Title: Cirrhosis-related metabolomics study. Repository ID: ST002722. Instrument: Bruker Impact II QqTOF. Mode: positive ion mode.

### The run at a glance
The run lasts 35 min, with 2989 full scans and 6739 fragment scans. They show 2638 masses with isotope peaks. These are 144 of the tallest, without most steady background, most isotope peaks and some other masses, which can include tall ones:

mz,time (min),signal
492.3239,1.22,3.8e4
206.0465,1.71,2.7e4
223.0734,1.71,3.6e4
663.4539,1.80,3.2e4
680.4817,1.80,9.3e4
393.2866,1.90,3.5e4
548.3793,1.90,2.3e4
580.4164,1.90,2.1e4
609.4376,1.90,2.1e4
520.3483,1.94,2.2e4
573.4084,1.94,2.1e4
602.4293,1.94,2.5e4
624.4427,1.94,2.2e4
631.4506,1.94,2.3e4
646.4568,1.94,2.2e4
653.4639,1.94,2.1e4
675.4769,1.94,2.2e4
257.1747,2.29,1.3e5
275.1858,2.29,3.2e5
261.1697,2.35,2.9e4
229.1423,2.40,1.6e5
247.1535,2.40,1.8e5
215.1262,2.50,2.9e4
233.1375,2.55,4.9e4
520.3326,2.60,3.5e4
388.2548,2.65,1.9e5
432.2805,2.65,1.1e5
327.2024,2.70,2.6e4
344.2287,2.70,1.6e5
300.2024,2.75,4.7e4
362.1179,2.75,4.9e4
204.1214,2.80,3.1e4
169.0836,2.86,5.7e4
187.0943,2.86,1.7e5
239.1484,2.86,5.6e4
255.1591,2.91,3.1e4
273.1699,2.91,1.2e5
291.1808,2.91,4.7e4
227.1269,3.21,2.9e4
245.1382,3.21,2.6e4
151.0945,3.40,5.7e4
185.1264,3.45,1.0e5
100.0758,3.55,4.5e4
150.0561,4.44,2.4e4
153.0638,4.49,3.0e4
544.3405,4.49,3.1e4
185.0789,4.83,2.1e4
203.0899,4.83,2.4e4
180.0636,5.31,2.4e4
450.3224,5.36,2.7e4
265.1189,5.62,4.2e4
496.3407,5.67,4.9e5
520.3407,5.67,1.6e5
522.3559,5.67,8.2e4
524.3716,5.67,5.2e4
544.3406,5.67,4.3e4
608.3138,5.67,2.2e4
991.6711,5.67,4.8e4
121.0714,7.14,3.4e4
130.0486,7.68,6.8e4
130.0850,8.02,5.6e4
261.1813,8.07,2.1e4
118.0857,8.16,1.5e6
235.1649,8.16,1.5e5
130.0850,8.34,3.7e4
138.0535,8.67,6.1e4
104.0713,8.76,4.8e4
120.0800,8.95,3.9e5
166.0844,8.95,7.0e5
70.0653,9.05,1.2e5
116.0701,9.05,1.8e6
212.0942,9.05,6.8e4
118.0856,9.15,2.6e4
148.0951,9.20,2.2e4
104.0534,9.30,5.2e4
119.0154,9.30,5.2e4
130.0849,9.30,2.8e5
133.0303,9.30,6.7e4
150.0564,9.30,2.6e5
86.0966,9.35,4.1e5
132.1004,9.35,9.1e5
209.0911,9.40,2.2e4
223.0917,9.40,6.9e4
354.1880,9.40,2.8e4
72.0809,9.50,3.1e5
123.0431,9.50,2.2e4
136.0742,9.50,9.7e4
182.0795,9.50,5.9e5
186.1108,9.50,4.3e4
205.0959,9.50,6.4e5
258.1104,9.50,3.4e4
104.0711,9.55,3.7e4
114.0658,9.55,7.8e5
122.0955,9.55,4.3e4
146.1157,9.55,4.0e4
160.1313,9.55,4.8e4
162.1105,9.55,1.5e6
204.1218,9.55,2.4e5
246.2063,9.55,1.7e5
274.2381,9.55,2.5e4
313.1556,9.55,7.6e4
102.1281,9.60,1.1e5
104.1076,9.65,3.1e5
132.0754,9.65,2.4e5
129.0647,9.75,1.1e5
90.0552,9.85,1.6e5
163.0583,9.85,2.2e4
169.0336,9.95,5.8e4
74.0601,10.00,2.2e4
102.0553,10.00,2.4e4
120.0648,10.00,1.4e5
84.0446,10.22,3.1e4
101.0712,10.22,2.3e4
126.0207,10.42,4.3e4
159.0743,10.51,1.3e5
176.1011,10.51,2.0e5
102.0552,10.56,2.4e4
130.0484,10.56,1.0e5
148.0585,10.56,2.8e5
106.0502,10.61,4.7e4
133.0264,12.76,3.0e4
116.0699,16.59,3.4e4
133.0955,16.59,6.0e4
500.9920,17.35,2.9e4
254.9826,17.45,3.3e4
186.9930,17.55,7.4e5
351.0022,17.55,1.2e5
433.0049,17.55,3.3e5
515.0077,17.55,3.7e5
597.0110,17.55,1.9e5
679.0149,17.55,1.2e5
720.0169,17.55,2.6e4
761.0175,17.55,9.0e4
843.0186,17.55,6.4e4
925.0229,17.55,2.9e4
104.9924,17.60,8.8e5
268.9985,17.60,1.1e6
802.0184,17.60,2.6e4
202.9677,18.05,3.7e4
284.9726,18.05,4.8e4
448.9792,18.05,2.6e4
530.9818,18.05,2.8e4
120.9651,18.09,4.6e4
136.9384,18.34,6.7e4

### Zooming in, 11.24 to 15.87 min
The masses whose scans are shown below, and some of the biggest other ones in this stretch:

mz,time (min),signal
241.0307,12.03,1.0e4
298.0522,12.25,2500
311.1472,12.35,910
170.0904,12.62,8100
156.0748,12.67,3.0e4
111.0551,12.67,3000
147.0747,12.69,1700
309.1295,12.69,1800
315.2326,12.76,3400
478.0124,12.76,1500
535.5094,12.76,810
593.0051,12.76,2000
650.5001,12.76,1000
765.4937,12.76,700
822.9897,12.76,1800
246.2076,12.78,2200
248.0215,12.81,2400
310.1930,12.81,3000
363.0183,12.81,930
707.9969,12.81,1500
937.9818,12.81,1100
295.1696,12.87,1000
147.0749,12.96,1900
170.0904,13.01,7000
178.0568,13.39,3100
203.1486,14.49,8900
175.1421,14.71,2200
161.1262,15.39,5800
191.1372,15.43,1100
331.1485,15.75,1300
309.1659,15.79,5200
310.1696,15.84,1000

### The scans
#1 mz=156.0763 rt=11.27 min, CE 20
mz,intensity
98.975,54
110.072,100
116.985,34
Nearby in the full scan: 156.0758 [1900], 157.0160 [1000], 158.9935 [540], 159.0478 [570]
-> Likely histidine, NC(Cc1c[nH]cn1)C(=O)O (C6H9N3O2, [M+H]+).
Chance of each structure for C6H9N3O2 [M+H]+: histidine, NC(Cc1c[nH]cn1)C(=O)O (74%); not listed (26%)
Assigned peaks: 110.072 C5H8N3+ histidine immonium

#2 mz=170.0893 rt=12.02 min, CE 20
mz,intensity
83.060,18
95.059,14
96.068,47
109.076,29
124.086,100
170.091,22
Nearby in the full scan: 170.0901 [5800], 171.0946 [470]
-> Likely 1-Methyl-L-histidine, Cn1cnc(CC(N)C(=O)O)c1 (C7H11N3O2, [M+H]+). Likely class: Carboxylic acids and derivatives.
Chance of each structure for C7H11N3O2 [M+H]+: 1-Methyl-L-histidine, Cn1cnc(CC(N)C(=O)O)c1 (73%); 3-methylhistidine, Cn1cncc1CC(N)C(=O)O (4%); 2-amino-3-(2-methyl-1H-imidazol-5-yl)propanoic acid, Cc1ncc(CC(N)C(=O)O)[nH]1 (3%); not listed (20%)
Assigned peaks: 83.060 C4H7N2+ (piece *c1cn(C)cn1); 95.059 C5H7N2+ (piece *Cc1cn(C)cn1); 109.076 C6H9N2+ loss of CH3NO2; 124.086 C6H10N3+ loss of CH2O2; 170.091 C7H12N3O2+ precursor

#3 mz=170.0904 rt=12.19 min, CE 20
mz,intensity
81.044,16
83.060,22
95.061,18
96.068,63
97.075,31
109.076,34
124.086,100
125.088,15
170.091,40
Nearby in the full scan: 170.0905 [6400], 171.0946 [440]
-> [M+H]+ of C7H11N3O2; best candidate, uncertain: 3-methylhistidine, Cn1cncc1CC(N)C(=O)O. Likely class: Carboxylic acids and derivatives. This scan alone may not settle the call.
Chance of each structure for C7H11N3O2 [M+H]+: 3-methylhistidine, Cn1cncc1CC(N)C(=O)O (54%); 1-Methyl-L-histidine, Cn1cnc(CC(N)C(=O)O)c1 (17%); not listed (29%)
Assigned peaks: 81.044 C4H5N2+ loss of C3H7NO2; 83.060 C4H7N2+ loss of C3H5NO2; 95.061 C5H7N2+ loss of C2H5NO2; 97.075 C5H9N2+ loss of C2H3NO2; 109.076 C6H9N2+ loss of CH3NO2; 124.086 C6H10N3+ loss of CH2O2; 170.091 C7H12N3O2+ precursor

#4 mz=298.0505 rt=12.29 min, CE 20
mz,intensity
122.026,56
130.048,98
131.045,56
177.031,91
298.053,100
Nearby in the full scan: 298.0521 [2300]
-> Likely Cystinylglycine, NC(CSSCC(N)C(=O)NCC(=O)O)C(=O)O or a close isomer (C8H15N3O5S2, [M+H]+). This scan alone may not settle the call.
Assigned peaks: 122.026 C3H8NO2S+; 130.048 C5H8NO3+; 131.045 C4H7N2O3+; 177.031 C5H9N2O3S+; 298.053 C8H16N3O5S2+ precursor

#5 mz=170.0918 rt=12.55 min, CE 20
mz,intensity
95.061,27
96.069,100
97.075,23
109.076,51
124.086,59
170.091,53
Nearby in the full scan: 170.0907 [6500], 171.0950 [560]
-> [M+H]+ of C7H11N3O2; best candidate, uncertain: 3-methylhistidine, Cn1cncc1CC(N)C(=O)O. Likely class: Carboxylic acids and derivatives. This scan alone may not settle the call.
Chance of each structure for C7H11N3O2 [M+H]+: 3-methylhistidine, Cn1cncc1CC(N)C(=O)O (70%); 1-Methyl-L-histidine, Cn1cnc(CC(N)C(=O)O)c1 (4%); not listed (26%)
Assigned peaks: 95.061 C5H7N2+ loss of C2H5NO2; 109.076 C6H9N2+ loss of CH3NO2; 124.086 C6H10N3+ loss of CH2O2; 170.091 C7H12N3O2+ precursor

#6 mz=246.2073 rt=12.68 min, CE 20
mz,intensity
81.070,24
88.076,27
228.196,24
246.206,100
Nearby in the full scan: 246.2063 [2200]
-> C13H28NO3+; most likely C13H27NO3 as [M+H]+. No structure assigned.
Assigned peaks: 81.070 C6H9+; 88.076 C4H10NO+; 228.196 C13H26NO2+ loss of H2O; 246.206 C13H28NO3+ precursor

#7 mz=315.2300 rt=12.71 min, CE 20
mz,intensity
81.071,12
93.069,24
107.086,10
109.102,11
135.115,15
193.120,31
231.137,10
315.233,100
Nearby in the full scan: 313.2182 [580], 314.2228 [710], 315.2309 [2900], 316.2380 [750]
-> C21H31O2+; most likely C21H30O2 as [M+H]+. No structure assigned.
Assigned peaks: 81.071 C6H9+; 93.069 C7H9+; 107.086 C8H11+; 109.102 C8H13+; 135.115 C10H15+; 193.120 C12H17O2+; 231.137 C15H19O2+ loss of C6H12; 315.233 C21H31O2+ precursor

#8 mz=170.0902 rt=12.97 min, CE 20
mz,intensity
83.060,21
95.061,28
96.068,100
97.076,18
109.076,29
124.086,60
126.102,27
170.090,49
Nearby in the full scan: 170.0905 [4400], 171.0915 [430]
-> C7H12N3O2+; most likely C7H11N3O2 as [M+H]+. No structure assigned.
Chance of each structure for C7H11N3O2 [M+H]+: 1-Methyl-L-histidine, Cn1cnc(CC(N)C(=O)O)c1 (30%); 3-methylhistidine, Cn1cncc1CC(N)C(=O)O (12%); not listed (58%)
Assigned peaks: 83.060 C4H7N2+ loss of C3H5NO2; 95.061 C5H7N2+ loss of C2H5NO2; 97.076 C5H9N2+ loss of C2H3NO2; 109.076 C6H9N2+ loss of CH3NO2; 124.086 C6H10N3+ loss of CH2O2; 126.102 C6H12N3+ loss of CO2; 170.090 C7H12N3O2+ precursor

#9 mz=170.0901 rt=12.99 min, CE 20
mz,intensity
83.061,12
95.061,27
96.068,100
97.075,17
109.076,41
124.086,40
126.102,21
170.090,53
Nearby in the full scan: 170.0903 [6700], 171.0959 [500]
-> C7H12N3O2+; most likely C7H11N3O2 as [M+H]+. No structure assigned.
Chance of each structure for C7H11N3O2 [M+H]+: 1-Methyl-L-histidine, Cn1cnc(CC(N)C(=O)O)c1 (30%); 3-methylhistidine, Cn1cncc1CC(N)C(=O)O (12%); not listed (58%)
Assigned peaks: 83.061 C4H7N2+ loss of C3H5NO2; 95.061 C5H7N2+ loss of C2H5NO2; 97.075 C5H9N2+ loss of C2H3NO2; 109.076 C6H9N2+ loss of CH3NO2; 124.086 C6H10N3+ loss of CH2O2; 126.102 C6H12N3+ loss of CO2; 170.090 C7H12N3O2+ precursor

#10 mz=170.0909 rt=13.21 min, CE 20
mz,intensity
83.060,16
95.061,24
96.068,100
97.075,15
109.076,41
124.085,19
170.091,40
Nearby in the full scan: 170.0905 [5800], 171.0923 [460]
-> C7H12N3O2+; most likely C7H11N3O2 as [M+H]+. No structure assigned.
Chance of each structure for C7H11N3O2 [M+H]+: 1-Methyl-L-histidine, Cn1cnc(CC(N)C(=O)O)c1 (30%); 3-methylhistidine, Cn1cncc1CC(N)C(=O)O (12%); not listed (58%)
Assigned peaks: 83.060 C4H7N2+ loss of C3H5NO2; 95.061 C5H7N2+ loss of C2H5NO2; 97.075 C5H9N2+ loss of C2H3NO2; 109.076 C6H9N2+ loss of CH3NO2; 124.085 C6H10N3+ loss of CH2O2; 170.091 C7H12N3O2+ precursor

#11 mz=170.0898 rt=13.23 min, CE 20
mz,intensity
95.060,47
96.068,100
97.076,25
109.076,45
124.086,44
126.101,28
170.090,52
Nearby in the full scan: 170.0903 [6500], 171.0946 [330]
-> C7H12N3O2+; most likely C7H11N3O2 as [M+H]+. No structure assigned.
Chance of each structure for C7H11N3O2 [M+H]+: 1-Methyl-L-histidine, Cn1cnc(CC(N)C(=O)O)c1 (30%); 3-methylhistidine, Cn1cncc1CC(N)C(=O)O (12%); not listed (58%)
Assigned peaks: 95.060 C5H7N2+ loss of C2H5NO2; 97.076 C5H9N2+ loss of C2H3NO2; 109.076 C6H9N2+ loss of CH3NO2; 124.086 C6H10N3+ loss of CH2O2; 126.101 C6H12N3+ loss of CO2; 170.090 C7H12N3O2+ precursor

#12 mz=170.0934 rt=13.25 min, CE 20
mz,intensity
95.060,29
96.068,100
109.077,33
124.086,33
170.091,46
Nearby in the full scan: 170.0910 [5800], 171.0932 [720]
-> C7H12N3O2+; most likely C7H11N3O2 as [M+H]+. No structure assigned.
Chance of each structure for C7H11N3O2 [M+H]+: 3-methylhistidine, Cn1cncc1CC(N)C(=O)O (18%); 1-Methyl-L-histidine, Cn1cnc(CC(N)C(=O)O)c1 (16%); Ipronidazole, CC(C)c1ncc([N+](=O)[O-])n1C (5%); not listed (61%)
Assigned peaks: 95.060 C5H7N2+ loss of C2H5NO2; 109.077 C6H9N2+ loss of CH3NO2; 124.086 C6H10N3+ loss of CH2O2; 170.091 C7H12N3O2+ precursor

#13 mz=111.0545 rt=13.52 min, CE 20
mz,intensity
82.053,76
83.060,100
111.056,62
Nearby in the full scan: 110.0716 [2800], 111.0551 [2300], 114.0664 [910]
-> Likely Imidazole-4-acetaldehyde, O=CCc1c[nH]cn1 (C5H6N2O, [M+H]+).
Chance of each structure for C5H6N2O [M+H]+: Imidazole-4-acetaldehyde, O=CCc1c[nH]cn1 (81%); not listed (19%)
Assigned peaks: 83.060 C4H7N2+ loss of CO; 111.056 C5H7N2O+ precursor

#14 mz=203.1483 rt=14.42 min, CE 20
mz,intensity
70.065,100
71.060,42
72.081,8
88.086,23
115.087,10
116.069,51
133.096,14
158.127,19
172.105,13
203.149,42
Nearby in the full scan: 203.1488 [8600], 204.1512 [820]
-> Composition C8H19N4O2+; not identified further. Likely class: Carboxylic acids and derivatives.
Chance of each structure for C8H18N4O2 [M+H]+: Symmetric dimethylarginine, CN=C(NC)NCCCC(N)C(=O)O (16%); N,N-dimethylarginine, [H]N=C(NCCCC(N)C(=O)O)N(C)C (5%); not listed (79%)
Assigned peaks: 70.065 C4H8N+; 71.060 C3H7N2+; 72.081 C4H10N+; 88.086 C3H10N3+; 115.087 C5H11N2O+ loss of C3H8N2O; 116.069 C5H10NO2+ loss of C3H9N3; 133.096 C5H13N2O2+ loss of C3H6N2; 158.127 C7H16N3O+ loss of CH3NO; 203.149 C8H19N4O2+ precursor

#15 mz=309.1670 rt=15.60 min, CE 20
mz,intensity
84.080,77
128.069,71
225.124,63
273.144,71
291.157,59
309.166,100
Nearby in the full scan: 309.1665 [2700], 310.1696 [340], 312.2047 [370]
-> [M+H]+ of C12H24N2O7; a weak lead is fructosyl-lysine, NC(CCCCNCC(=O)C(O)C(O)C(O)CO)C(=O)O or something close to it.
Chance of each structure for C12H24N2O7 [M+H]+: fructosyl-lysine, NC(CCCCNCC(=O)C(O)C(O)C(O)CO)C(=O)O (38%); NCCCCC(NCC1(O)OCC(O)C(O)C1O)C(=O)O (4%); NC(CCCCNCC1(O)OCC(O)C(O)C1O)C(=O)O (3%); not listed (55%)
Assigned peaks: 84.080 C5H10N+; 128.069 C6H10NO2+; 225.124 C11H17N2O3+; 273.144 C12H21N2O5+ loss of 2 H2O; 291.157 C12H23N2O6+ loss of H2O; 309.166 C12H25N2O7+ precursor

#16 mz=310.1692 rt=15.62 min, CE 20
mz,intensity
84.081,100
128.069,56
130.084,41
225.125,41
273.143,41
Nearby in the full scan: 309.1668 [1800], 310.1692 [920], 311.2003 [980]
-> Ion formula probably C12H25N2O7+. The selected precursor is its M+1 isotope peak.

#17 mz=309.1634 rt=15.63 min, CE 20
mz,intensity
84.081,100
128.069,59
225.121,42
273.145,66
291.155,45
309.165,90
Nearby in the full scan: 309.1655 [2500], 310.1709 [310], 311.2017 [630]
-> Composition C12H25N2O7+; not identified further. This scan alone may not settle the call.
Chance of each structure for C12H24N2O7 [M+H]+: fructosyl-lysine, NC(CCCCNCC(=O)C(O)C(O)C(O)CO)C(=O)O (25%); not listed (75%)
Assigned peaks: 84.081 C5H10N+; 128.069 C6H10NO2+; 225.121 C11H17N2O3+; 273.145 C12H21N2O5+ loss of 2 H2O; 291.155 C12H23N2O6+ loss of H2O; 309.165 C12H25N2O7+ precursor

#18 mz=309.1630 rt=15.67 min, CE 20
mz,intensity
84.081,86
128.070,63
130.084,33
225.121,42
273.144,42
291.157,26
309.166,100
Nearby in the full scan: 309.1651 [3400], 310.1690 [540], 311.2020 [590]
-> Composition C12H25N2O7+; not identified further. This scan alone may not settle the call.
Chance of each structure for C12H24N2O7 [M+H]+: fructosyl-lysine, NC(CCCCNCC(=O)C(O)C(O)C(O)CO)C(=O)O (27%); not listed (73%)
Assigned peaks: 84.081 C5H10N+; 128.070 C6H10NO2+; 130.084 C6H12NO2+; 225.121 C11H17N2O3+; 273.144 C12H21N2O5+ loss of 2 H2O; 291.157 C12H23N2O6+ loss of H2O; 309.166 C12H25N2O7+ precursor

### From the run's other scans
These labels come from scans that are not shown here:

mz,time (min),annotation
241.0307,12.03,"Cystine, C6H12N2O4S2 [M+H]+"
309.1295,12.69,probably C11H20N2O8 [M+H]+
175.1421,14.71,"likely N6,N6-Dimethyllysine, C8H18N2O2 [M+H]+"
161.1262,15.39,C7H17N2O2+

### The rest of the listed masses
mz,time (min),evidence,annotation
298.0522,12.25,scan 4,"likely Cystinylglycine or an isomer, C8H15N3O5S2 [M+H]+"
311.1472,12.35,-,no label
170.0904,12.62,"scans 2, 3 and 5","likely 1-Methyl-L-histidine, C7H11N3O2 [M+H]+"
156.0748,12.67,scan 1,"likely histidine, C6H9N3O2 [M+H]+"
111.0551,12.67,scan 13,"likely Imidazole-4-acetaldehyde, C5H6N2O [M+H]+"
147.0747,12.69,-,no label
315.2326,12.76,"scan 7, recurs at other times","probably C21H30O2 [M+H]+ (perhaps background, or a peak's tail)"
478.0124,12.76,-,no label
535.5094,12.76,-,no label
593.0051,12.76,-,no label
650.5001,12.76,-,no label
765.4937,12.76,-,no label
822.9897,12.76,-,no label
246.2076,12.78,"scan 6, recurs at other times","probably C13H27NO3 [M+H]+ (perhaps background, or a peak's tail)"
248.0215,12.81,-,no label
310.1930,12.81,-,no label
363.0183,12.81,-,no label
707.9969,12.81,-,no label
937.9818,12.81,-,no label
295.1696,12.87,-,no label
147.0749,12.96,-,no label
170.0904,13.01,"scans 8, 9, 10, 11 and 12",probably C7H11N3O2 [M+H]+
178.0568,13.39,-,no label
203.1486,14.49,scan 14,C8H19N4O2+
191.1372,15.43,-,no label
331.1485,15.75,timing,probably [M+Na]+ of the molecule that gives 309.1659 (tentatively fructosyl-lysine or an isomer)
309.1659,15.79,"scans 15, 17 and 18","tentatively fructosyl-lysine or an isomer, C12H24N2O7 [M+H]+"
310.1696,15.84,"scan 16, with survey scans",probably an isotope peak of 309.1659

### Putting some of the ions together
- At 15.79 min, 2 masses probably come from one molecule, tentatively fructosyl-lysine or an isomer (C12H24N2O7): 309.1659 [M+H]+ and 331.1485 [M+Na]+.